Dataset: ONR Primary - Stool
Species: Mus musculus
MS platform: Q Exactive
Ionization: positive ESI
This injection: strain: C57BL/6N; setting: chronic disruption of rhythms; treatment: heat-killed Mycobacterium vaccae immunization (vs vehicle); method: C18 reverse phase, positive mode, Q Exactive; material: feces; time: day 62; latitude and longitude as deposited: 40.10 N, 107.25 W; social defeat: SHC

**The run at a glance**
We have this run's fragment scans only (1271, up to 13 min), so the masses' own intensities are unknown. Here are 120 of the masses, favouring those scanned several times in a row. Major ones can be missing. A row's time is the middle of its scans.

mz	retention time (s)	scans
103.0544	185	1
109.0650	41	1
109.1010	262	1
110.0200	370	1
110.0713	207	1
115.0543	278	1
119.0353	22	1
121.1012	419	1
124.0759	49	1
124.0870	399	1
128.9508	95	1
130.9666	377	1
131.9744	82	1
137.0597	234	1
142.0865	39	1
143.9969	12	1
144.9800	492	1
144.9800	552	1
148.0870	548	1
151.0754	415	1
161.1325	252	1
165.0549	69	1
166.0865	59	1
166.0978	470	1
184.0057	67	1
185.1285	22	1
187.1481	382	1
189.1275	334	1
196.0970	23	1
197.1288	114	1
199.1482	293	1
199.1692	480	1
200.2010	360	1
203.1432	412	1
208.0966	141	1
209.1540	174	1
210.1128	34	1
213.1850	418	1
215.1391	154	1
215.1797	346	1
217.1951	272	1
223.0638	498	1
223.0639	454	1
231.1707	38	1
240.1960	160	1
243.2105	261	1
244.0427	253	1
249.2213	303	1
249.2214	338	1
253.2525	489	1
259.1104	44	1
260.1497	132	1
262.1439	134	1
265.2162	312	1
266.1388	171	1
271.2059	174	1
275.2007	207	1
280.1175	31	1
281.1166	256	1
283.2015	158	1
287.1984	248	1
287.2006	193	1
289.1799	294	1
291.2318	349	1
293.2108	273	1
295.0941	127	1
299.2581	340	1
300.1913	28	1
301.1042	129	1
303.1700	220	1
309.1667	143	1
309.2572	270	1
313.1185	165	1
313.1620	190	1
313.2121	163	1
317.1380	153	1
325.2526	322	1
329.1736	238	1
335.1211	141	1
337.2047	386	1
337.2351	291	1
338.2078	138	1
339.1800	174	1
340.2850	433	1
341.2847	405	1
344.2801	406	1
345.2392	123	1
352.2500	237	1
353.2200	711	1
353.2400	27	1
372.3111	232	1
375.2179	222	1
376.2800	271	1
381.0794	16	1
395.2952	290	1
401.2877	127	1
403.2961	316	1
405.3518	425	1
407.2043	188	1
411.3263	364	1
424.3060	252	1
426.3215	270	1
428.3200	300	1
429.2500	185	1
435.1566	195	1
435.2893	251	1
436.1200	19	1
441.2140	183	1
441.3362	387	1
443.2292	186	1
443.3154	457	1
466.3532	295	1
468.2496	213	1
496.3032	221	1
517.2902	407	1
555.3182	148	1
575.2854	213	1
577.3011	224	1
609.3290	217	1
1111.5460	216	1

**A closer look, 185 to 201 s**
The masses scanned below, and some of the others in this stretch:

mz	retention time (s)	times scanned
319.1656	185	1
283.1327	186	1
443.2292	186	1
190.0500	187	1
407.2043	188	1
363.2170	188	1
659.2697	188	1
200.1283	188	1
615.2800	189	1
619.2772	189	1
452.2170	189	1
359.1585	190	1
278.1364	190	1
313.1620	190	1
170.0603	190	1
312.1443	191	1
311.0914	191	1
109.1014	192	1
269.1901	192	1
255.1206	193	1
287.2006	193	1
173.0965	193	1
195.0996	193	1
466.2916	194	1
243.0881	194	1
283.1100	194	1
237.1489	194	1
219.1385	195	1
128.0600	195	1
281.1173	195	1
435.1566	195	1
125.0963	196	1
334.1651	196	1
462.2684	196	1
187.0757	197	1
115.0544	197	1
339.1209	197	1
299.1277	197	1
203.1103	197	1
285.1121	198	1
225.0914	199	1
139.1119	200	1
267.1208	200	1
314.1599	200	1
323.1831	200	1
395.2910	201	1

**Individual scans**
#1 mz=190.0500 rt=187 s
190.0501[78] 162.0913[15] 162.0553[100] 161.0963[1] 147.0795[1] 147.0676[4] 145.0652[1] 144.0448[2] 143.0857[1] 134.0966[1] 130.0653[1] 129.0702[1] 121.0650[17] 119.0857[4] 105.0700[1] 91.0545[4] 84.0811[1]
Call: [M+H]+ of C10H7NO3; best candidate, uncertain: Kynurenic acid, O=C(O)c1cc(=O)c2ccccc2[nH]1.
Assigned peaks:
  190.0501: C10H8NO3+ (precursor)
  162.0553: C9H8NO2+ (CO lost)
Ranked candidates for C10H7NO3 [M+H]+:
  Kynurenic acid, O=C(O)c1cc(=O)c2ccccc2[nH]1, p=53%
  8-hydroxy-2-quinolinecarboxylic acid, O=C(O)c1ccc2cccc(O)c2n1, p=7%
  not listed, p=40%

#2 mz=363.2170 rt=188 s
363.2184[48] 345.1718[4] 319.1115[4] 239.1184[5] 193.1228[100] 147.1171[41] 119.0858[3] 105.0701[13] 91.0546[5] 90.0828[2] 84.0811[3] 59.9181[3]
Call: C21H31O5+; most likely C21H30O5 as [M+H]+. No structure assigned.
Assigned peaks:
  363.2184: C21H31O5+ (precursor)
  193.1228: C12H17O2+ (C9H14O3 lost)
  147.1171: C11H15+
  105.0701: C8H9+
  91.0546: C7H7+

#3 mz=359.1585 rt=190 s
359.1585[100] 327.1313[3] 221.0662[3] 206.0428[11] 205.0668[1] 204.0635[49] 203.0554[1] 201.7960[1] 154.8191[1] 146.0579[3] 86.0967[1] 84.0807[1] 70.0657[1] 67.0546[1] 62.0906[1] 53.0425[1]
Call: Tentative composition C17H24N2NaO5+.
Assigned peaks:
  359.1585: C17H24N2NaO5+ (precursor)
  327.1313: C16H20N2NaO4+ (CH4O lost)
  206.0428: C8H9NNaO4+ (C9H15NO lost)
  204.0635: C9H11NNaO3+ (C8H13NO2 lost)
  146.0579: C7H9NNaO+

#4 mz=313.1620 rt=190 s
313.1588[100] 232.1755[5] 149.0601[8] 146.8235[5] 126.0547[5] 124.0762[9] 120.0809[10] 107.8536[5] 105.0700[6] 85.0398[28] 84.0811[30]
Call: Fragments with one fitting formula: 120.0809 C8H10N+, 105.0700 C8H9+, 85.0398 C3H5N2O+, 84.0811 C5H10N+. Possible markers: 120.0809 (phenylalanine immonium), 84.0811 (lysine or pipecolate immonium). Formula candidates: C12H21N6O4+ 0.33. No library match.

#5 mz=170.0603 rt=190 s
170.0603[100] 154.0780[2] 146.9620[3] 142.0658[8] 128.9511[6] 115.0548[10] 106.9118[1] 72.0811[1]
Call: Tentatively Indoleacrylic acid, O=C(O)C=Cc1c[nH]c2ccccc12 or a related isomer (C11H9NO2, [M+H-H2O]+).
Assigned peaks:
  170.0603: C11H8NO+ (precursor)
  142.0658: C10H8N+ (CO lost)
  115.0548: C9H7+ (C2HNO lost)
Ranked candidates for C11H9NO2 [M+H-H2O]+:
  Indoleacrylic acid, O=C(O)C=Cc1c[nH]c2ccccc12, p=31%
  3-amino-2-naphthoic acid, Nc1cc2ccccc2cc1C(=O)O, p=11%
  not listed, p=58%

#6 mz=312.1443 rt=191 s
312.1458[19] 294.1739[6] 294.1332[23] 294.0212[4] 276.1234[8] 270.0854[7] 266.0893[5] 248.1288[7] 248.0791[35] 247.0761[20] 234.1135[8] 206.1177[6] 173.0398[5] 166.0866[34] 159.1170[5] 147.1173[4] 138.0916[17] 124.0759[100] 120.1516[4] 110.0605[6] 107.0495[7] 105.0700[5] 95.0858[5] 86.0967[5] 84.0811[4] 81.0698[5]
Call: Composition C15H22NO6+; not identified further. A better scan would help confirm this.
Assigned peaks:
  312.1458: C15H22NO6+ (precursor)
  294.1332: C15H20NO5+ (H2O lost)
  276.1234: C15H18NO4+ (2 H2O lost)
  248.1288: C14H18NO3+ (CH2O2 + H2O lost)
  234.1135: C13H16NO3+ (C2H6O3 lost)
  206.1177: C12H16NO2+ (C3H6O4 lost)
  166.0866: C9H12NO2+ (C6H10O4 lost)
  159.1170: C12H15+ (C3H7NO6 lost)
  138.0916: C8H12NO+ (C7H10O5 lost)
  124.0759: C7H10NO+ (C8H12O5 lost)
  110.0605: C6H8NO+
  107.0495: C7H7O+
  105.0700: C8H9+
  95.0858: C7H11+
  86.0967: C5H12N+
  81.0698: C6H9+

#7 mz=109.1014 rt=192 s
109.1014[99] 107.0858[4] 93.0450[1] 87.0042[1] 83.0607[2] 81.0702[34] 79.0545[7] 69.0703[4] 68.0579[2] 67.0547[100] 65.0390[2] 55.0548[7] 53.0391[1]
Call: Composition C8H13+; not identified further.
Assigned peaks:
  109.1014: C8H13+ (precursor)
  81.0702: C6H9+ (C2H4 lost)
  79.0545: C6H7+ (C2H6 lost)
  69.0703: C5H9+ (C3H4 lost)
  67.0547: C5H7+ (C3H6 lost)
  55.0548: C4H7+ (C4H6 lost)

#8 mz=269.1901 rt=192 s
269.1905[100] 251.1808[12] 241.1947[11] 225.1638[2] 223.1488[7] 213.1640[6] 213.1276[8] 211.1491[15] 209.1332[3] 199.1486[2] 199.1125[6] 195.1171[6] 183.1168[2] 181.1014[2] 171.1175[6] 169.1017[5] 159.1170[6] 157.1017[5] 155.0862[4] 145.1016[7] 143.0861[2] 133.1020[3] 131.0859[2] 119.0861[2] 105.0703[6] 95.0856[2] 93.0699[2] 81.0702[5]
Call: Neutral losses: H2O to 251.1808, CO to 241.1947, C2H6O to 223.1488, C4H8 to 213.1276. Fragments with one fitting formula: 171.1175 C13H15+, 169.1017 C13H13+, 159.1170 C12H15+, 157.1017 C12H13+, 155.0862 C12H11+, 145.1016 C11H13+, 143.0861 C11H11+, 133.1020 C10H13+, 131.0859 C10H11+, 119.0861 C9H11+, 105.0703 C8H9+, 95.0856 C7H11+, 93.0699 C7H9+, 81.0702 C6H9+. No confident formula. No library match.

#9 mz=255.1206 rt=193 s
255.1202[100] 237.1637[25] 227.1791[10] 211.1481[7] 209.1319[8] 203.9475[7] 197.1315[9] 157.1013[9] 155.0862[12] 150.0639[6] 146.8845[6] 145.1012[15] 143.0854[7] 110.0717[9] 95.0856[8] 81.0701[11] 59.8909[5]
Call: Fragments with one fitting formula: 157.1013 C12H13+, 155.0862 C12H11+, 145.1012 C11H13+, 143.0854 C11H11+, 110.0717 C5H8N3+, 95.0856 C7H11+, 81.0701 C6H9+. Possible markers: 110.0717 (histidine immonium). No confident formula. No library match.

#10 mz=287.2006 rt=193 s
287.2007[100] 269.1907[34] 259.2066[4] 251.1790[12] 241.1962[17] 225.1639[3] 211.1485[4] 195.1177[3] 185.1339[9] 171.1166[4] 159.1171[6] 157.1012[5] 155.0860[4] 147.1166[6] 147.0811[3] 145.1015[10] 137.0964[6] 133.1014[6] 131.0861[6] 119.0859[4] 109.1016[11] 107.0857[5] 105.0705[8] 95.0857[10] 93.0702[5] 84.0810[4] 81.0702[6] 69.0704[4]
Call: Neutral losses: H2O to 269.1907, CO to 259.2066, 2 H2O to 251.1790, CH2O2 to 241.1962. Fragments with one fitting formula: 171.1166 C13H15+, 159.1171 C12H15+, 157.1012 C12H13+, 155.0860 C12H11+, 147.1166 C11H15+, 145.1015 C11H13+, 137.0964 C9H13O+, 133.1014 C10H13+, 131.0861 C10H11+, 119.0859 C9H11+, 109.1016 C8H13+, 107.0857 C8H11+, 105.0705 C8H9+, 95.0857 C7H11+, 93.0702 C7H9+, 84.0810 C5H10N+, 81.0702 C6H9+, 69.0704 C5H9+. No confident formula. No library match.

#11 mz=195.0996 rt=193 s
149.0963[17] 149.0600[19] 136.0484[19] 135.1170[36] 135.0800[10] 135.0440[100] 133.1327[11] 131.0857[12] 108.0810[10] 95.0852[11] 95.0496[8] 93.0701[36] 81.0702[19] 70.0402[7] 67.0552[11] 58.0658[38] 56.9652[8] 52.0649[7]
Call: Fragments with one fitting formula: 95.0852 C7H11+, 81.0702 C6H9+, 70.0402 C2H4N3+, 58.0658 C3H8N+. No confident formula. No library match.

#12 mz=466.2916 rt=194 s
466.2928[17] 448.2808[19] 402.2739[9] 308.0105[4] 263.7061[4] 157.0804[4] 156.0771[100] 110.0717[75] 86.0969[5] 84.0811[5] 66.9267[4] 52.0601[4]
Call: C24H40N3O6+; most likely C24H39N3O6 as [M+H]+. No structure assigned.
Assigned peaks:
  466.2928: C24H40N3O6+ (precursor)
  448.2808: C24H38N3O5+ (H2O lost)
  156.0771: C6H10N3O2+
  110.0717: C5H8N3+
  86.0969: C5H12N+
  84.0811: C5H10N+

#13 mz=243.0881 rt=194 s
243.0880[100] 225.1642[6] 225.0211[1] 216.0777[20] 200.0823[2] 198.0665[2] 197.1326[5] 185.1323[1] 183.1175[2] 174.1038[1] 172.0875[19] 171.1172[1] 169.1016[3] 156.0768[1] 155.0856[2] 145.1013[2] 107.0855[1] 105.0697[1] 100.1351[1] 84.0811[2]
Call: lumichrome, Cc1cc2nc3[nH]c(=O)[nH]c(=O)c3nc2cc1C; C12H10N4O2, [M+H]+. No standard was run.
Assigned peaks:
  243.0880: C12H11N4O2+ (precursor)
  216.0777: C11H10N3O2+ (HCN lost)
  200.0823: C11H10N3O+ (HNCO lost)
  198.0665: C11H8N3O+ (CH3NO lost)
  172.0875: C10H10N3+ (C2HNO2 lost)
  105.0697: C8H9+ (C4H2N4O2 lost)
Ranked candidates for C12H10N4O2 [M+H]+:
  lumichrome, Cc1cc2nc3[nH]c(=O)[nH]c(=O)c3nc2cc1C, p=91%
  not listed, p=9%

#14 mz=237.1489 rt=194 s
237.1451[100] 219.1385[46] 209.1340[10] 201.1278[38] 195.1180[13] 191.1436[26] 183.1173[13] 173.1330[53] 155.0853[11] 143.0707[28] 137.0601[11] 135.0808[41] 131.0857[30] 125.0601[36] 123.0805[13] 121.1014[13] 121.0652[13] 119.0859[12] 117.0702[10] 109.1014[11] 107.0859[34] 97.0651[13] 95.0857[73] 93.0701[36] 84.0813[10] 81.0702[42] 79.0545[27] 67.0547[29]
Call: Neutral losses: H2O to 219.1385, 2 H2O to 201.1278, CH2O2 to 191.1436, CH2O2 + H2O to 173.1330. Fragments with one fitting formula: 173.1330 C13H17+, 143.0707 C7H11O3+, 137.0601 C8H9O2+, 135.0808 C9H11O+, 131.0857 C10H11+, 125.0601 C7H9O2+, 123.0805 C8H11O+, 121.1014 C9H13+, 121.0652 C8H9O+, 119.0859 C9H11+, 117.0702 C9H9+, 109.1014 C8H13+, 107.0859 C8H11+, 97.0651 C6H9O+, 95.0857 C7H11+, 93.0701 C7H9+, 84.0813 C5H10N+, 81.0702 C6H9+, 79.0545 C6H7+, 67.0547 C5H7+. No confident formula. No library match.

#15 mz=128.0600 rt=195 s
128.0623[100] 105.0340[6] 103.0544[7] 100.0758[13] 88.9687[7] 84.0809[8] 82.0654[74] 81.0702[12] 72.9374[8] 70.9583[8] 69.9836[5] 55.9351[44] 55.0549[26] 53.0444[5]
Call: Fragments with one fitting formula: 82.0654 C5H8N+, 55.0549 C4H7+. No confident formula. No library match.

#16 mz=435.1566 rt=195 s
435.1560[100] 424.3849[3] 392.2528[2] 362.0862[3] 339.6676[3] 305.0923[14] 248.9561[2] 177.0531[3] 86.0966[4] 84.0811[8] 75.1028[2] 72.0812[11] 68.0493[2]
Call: C19H28N2NaO6S+; most likely C19H28N2O6S as [M+Na]+. No structure assigned. A better scan would help confirm this.
Assigned peaks:
  435.1560: C19H28N2NaO6S+ (precursor)
  305.0923: C13H18N2NaO3S+ (C6H10O3 lost)
  177.0531: C8H10NaO3+
  86.0966: C5H12N+
  84.0811: C5H10N+
  72.0812: C4H10N+
  68.0493: C4H6N+
Ranked candidates for C19H28N2O6S [M+Na]+:
  CC(C)(CO)C(O)C(=O)NCCC(=O)NCCSC(=O)C(O)c1ccccc1 (in silico), p=13%
  CC(C)(CO)C(O)C(=O)NCCC(=O)NCCSC(=O)Cc1ccc(O)cc1 (in silico), p=4%
  not listed, p=83%

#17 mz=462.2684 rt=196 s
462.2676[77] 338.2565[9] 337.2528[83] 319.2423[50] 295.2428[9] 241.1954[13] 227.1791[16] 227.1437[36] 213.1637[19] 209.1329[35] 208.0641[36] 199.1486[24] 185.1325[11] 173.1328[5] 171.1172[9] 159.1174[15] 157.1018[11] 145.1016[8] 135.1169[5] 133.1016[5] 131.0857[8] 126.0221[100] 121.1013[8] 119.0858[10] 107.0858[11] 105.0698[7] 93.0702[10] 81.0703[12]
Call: Tentative composition C26H40NO4S+.
Assigned peaks:
  462.2676: C26H40NO4S+ (precursor)
  337.2528: C24H33O+ (C2H7NO3S lost)
  319.2423: C24H31+
  295.2428: C22H31+ (C4H9NO4S lost)
  241.1954: C18H25+
  227.1791: C17H23+
  227.1437: C16H19O+
  213.1637: C16H21+
  209.1329: C16H17+
  208.0641: C7H14NO4S+
  199.1486: C15H19+
  185.1325: C14H17+
  173.1328: C13H17+
  171.1172: C13H15+
  159.1174: C12H15+
  157.1018: C12H13+
  145.1016: C11H13+
  135.1169: C10H15+
  133.1016: C10H13+
  131.0857: C10H11+
  126.0221: C2H8NO3S+
  121.1013: C9H13+
  119.0858: C9H11+
  107.0858: C8H11+
  105.0698: C8H9+
  93.0702: C7H9+
  81.0703: C6H9+

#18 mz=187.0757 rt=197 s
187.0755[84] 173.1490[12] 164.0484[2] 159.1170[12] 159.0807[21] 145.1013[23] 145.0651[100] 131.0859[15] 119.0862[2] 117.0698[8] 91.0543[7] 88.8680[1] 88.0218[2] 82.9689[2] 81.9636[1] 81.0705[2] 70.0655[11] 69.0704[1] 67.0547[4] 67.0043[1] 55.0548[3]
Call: Neutral losses: CO to 159.0807, C2H2O to 145.0651. Fragments with one fitting formula: 131.0859 C10H11+, 117.0698 C9H9+, 91.0543 C7H7+, 70.0655 C4H8N+. No confident formula. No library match.

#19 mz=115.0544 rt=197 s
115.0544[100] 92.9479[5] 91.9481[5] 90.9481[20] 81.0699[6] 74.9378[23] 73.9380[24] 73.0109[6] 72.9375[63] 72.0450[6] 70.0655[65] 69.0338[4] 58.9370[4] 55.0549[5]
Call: No confident formula. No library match.

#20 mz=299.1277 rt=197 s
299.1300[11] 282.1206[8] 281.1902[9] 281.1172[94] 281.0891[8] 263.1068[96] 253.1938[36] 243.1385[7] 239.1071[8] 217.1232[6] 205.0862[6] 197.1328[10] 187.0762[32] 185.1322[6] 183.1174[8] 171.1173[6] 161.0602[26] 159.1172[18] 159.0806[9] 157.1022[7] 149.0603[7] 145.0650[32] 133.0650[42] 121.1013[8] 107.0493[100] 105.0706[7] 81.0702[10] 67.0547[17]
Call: Level 3: C18H18O4 | [M+H]+ | Enterolactone or isomer | O=C1OCC(Cc2cccc(O)c2)C1Cc1cccc(O)c1.
Assigned peaks:
  299.1300: C18H19O4+ (precursor)
  281.1172: C18H17O3+ (H2O lost)
  263.1068: C18H15O2+ (2 H2O lost)
  239.1071: C16H15O2+ (C2H4O2 lost)
  205.0862: C12H13O3+ (C6H6O lost)
  187.0762: C12H11O2+ (C6H8O2 lost)
  161.0602: C10H9O2+ (C8H10O2 lost)
  159.0806: C11H11O+ (C7H8O3 lost)
  149.0603: C9H9O2+ (C9H10O2 lost)
  145.0650: C10H9O+ (C8H10O3 lost)
  133.0650: C9H9O+ (C9H10O3 lost)
  107.0493: C7H7O+ (C11H12O3 lost)

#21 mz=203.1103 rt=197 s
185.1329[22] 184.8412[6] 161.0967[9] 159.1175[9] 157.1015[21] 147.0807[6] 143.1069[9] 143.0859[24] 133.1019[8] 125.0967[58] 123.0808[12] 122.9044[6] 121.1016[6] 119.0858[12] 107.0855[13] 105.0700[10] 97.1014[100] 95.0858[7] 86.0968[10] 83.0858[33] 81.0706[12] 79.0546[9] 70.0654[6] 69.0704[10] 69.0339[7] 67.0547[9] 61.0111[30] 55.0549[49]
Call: Formula candidates: C10H19O2S+ 0.78. Assuming C10H19O2S+: peaks explained: 143.1069 C8H15O2+, 133.1019 C10H13+, 125.0967 C8H13O+, 123.0808 C8H11O+, 121.1016 C9H13+, 119.0858 C9H11+, 107.0855 C8H11+, 105.0700 C8H9+, 97.1014 C7H13+, 95.0858 C7H11+, 83.0858 C6H11+, 81.0706 C6H9+, 79.0546 C6H7+, 69.0704 C5H9+, 69.0339 C4H5O+, 67.0547 C5H7+, 61.0111 C2H5S+, 55.0549 C4H7+. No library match.

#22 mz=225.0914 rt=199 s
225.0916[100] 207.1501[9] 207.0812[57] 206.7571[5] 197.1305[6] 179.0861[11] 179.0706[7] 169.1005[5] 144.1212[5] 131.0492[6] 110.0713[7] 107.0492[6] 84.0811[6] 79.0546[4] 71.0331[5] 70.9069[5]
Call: C15H13O2+; most likely C15H12O2 as [M+H]+. No structure assigned. A better scan would help confirm this.
Assigned peaks:
  225.0916: C15H13O2+ (precursor)
  207.0812: C15H11O+ (H2O lost)
  179.0861: C14H11+ (CH2O2 lost)
  169.1005: C13H13+ (C2O2 lost)
  131.0492: C9H7O+ (C6H6O lost)
  107.0492: C7H7O+ (C8H6O lost)
  79.0546: C6H7+ (C9H6O2 lost)
Ranked candidates for C15H12O2 [M+H]+:
  2'-Hydroxychalcone, O=C(C=Cc1ccccc1)c1ccccc1O, p=5%
  O=C1c2ccccc2CCc2cccc(O)c21, p=5%
  4-(2H-chromen-2-yl)phenol, Oc1ccc(C2C=Cc3ccccc3O2)cc1, p=4%
  not listed, p=86%

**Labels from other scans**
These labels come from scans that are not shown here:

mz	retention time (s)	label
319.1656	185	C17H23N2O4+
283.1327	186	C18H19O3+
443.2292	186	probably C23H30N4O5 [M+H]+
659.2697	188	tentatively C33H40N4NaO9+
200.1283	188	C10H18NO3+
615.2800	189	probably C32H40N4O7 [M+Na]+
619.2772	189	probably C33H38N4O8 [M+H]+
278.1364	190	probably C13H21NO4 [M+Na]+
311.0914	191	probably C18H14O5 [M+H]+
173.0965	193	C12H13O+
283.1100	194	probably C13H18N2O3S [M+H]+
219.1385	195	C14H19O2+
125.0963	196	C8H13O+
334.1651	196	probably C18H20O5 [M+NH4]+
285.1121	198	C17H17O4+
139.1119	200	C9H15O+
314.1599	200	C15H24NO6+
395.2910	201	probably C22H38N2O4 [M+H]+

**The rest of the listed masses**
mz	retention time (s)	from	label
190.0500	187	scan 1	tentatively Kynurenic acid, C10H7NO3 [M+H]+
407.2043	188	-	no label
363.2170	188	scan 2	probably C21H30O5 [M+H]+
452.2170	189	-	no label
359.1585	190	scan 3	tentatively C17H24N2NaO5+
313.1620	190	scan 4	no label
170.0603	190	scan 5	tentatively Indoleacrylic acid or an isomer, C11H9NO2 [M+H-H2O]+
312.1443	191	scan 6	probably C15H22NO6+
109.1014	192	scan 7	C8H13+
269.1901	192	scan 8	no label
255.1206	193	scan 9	no label
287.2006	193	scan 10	no label
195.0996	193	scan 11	no label
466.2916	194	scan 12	probably C24H39N3O6 [M+H]+
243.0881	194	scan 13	lumichrome, C12H10N4O2 [M+H]+
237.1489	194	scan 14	no label
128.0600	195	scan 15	no label
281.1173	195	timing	probably [M+H-H2O]+ of the molecule that gives 299.1277 (tentatively Enterolactone or an isomer)
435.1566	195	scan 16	probably C19H28N2O6S [M+Na]+
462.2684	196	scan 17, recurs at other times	tentatively C26H40NO4S+ (perhaps background, or a peak's tail)
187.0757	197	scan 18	no label
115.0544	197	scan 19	no label
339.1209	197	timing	probably [M+Na]+ of the molecule that gives 334.1651 (C18H20O5)
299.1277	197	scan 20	tentatively Enterolactone or an isomer, C18H18O4 [M+H]+
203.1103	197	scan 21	no label
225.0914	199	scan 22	probably C15H12O2 [M+H]+
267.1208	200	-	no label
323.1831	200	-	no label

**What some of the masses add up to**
- At 196 s, 2 masses probably come from one molecule, C18H20O5: 334.1651 [M+NH4]+ and 339.1209 [M+Na]+.
- At 197 s, 2 masses probably come from one molecule, tentatively Enterolactone or an isomer (C18H18O4): 299.1277 [M+H]+ and 281.1173 [M+H-H2O]+.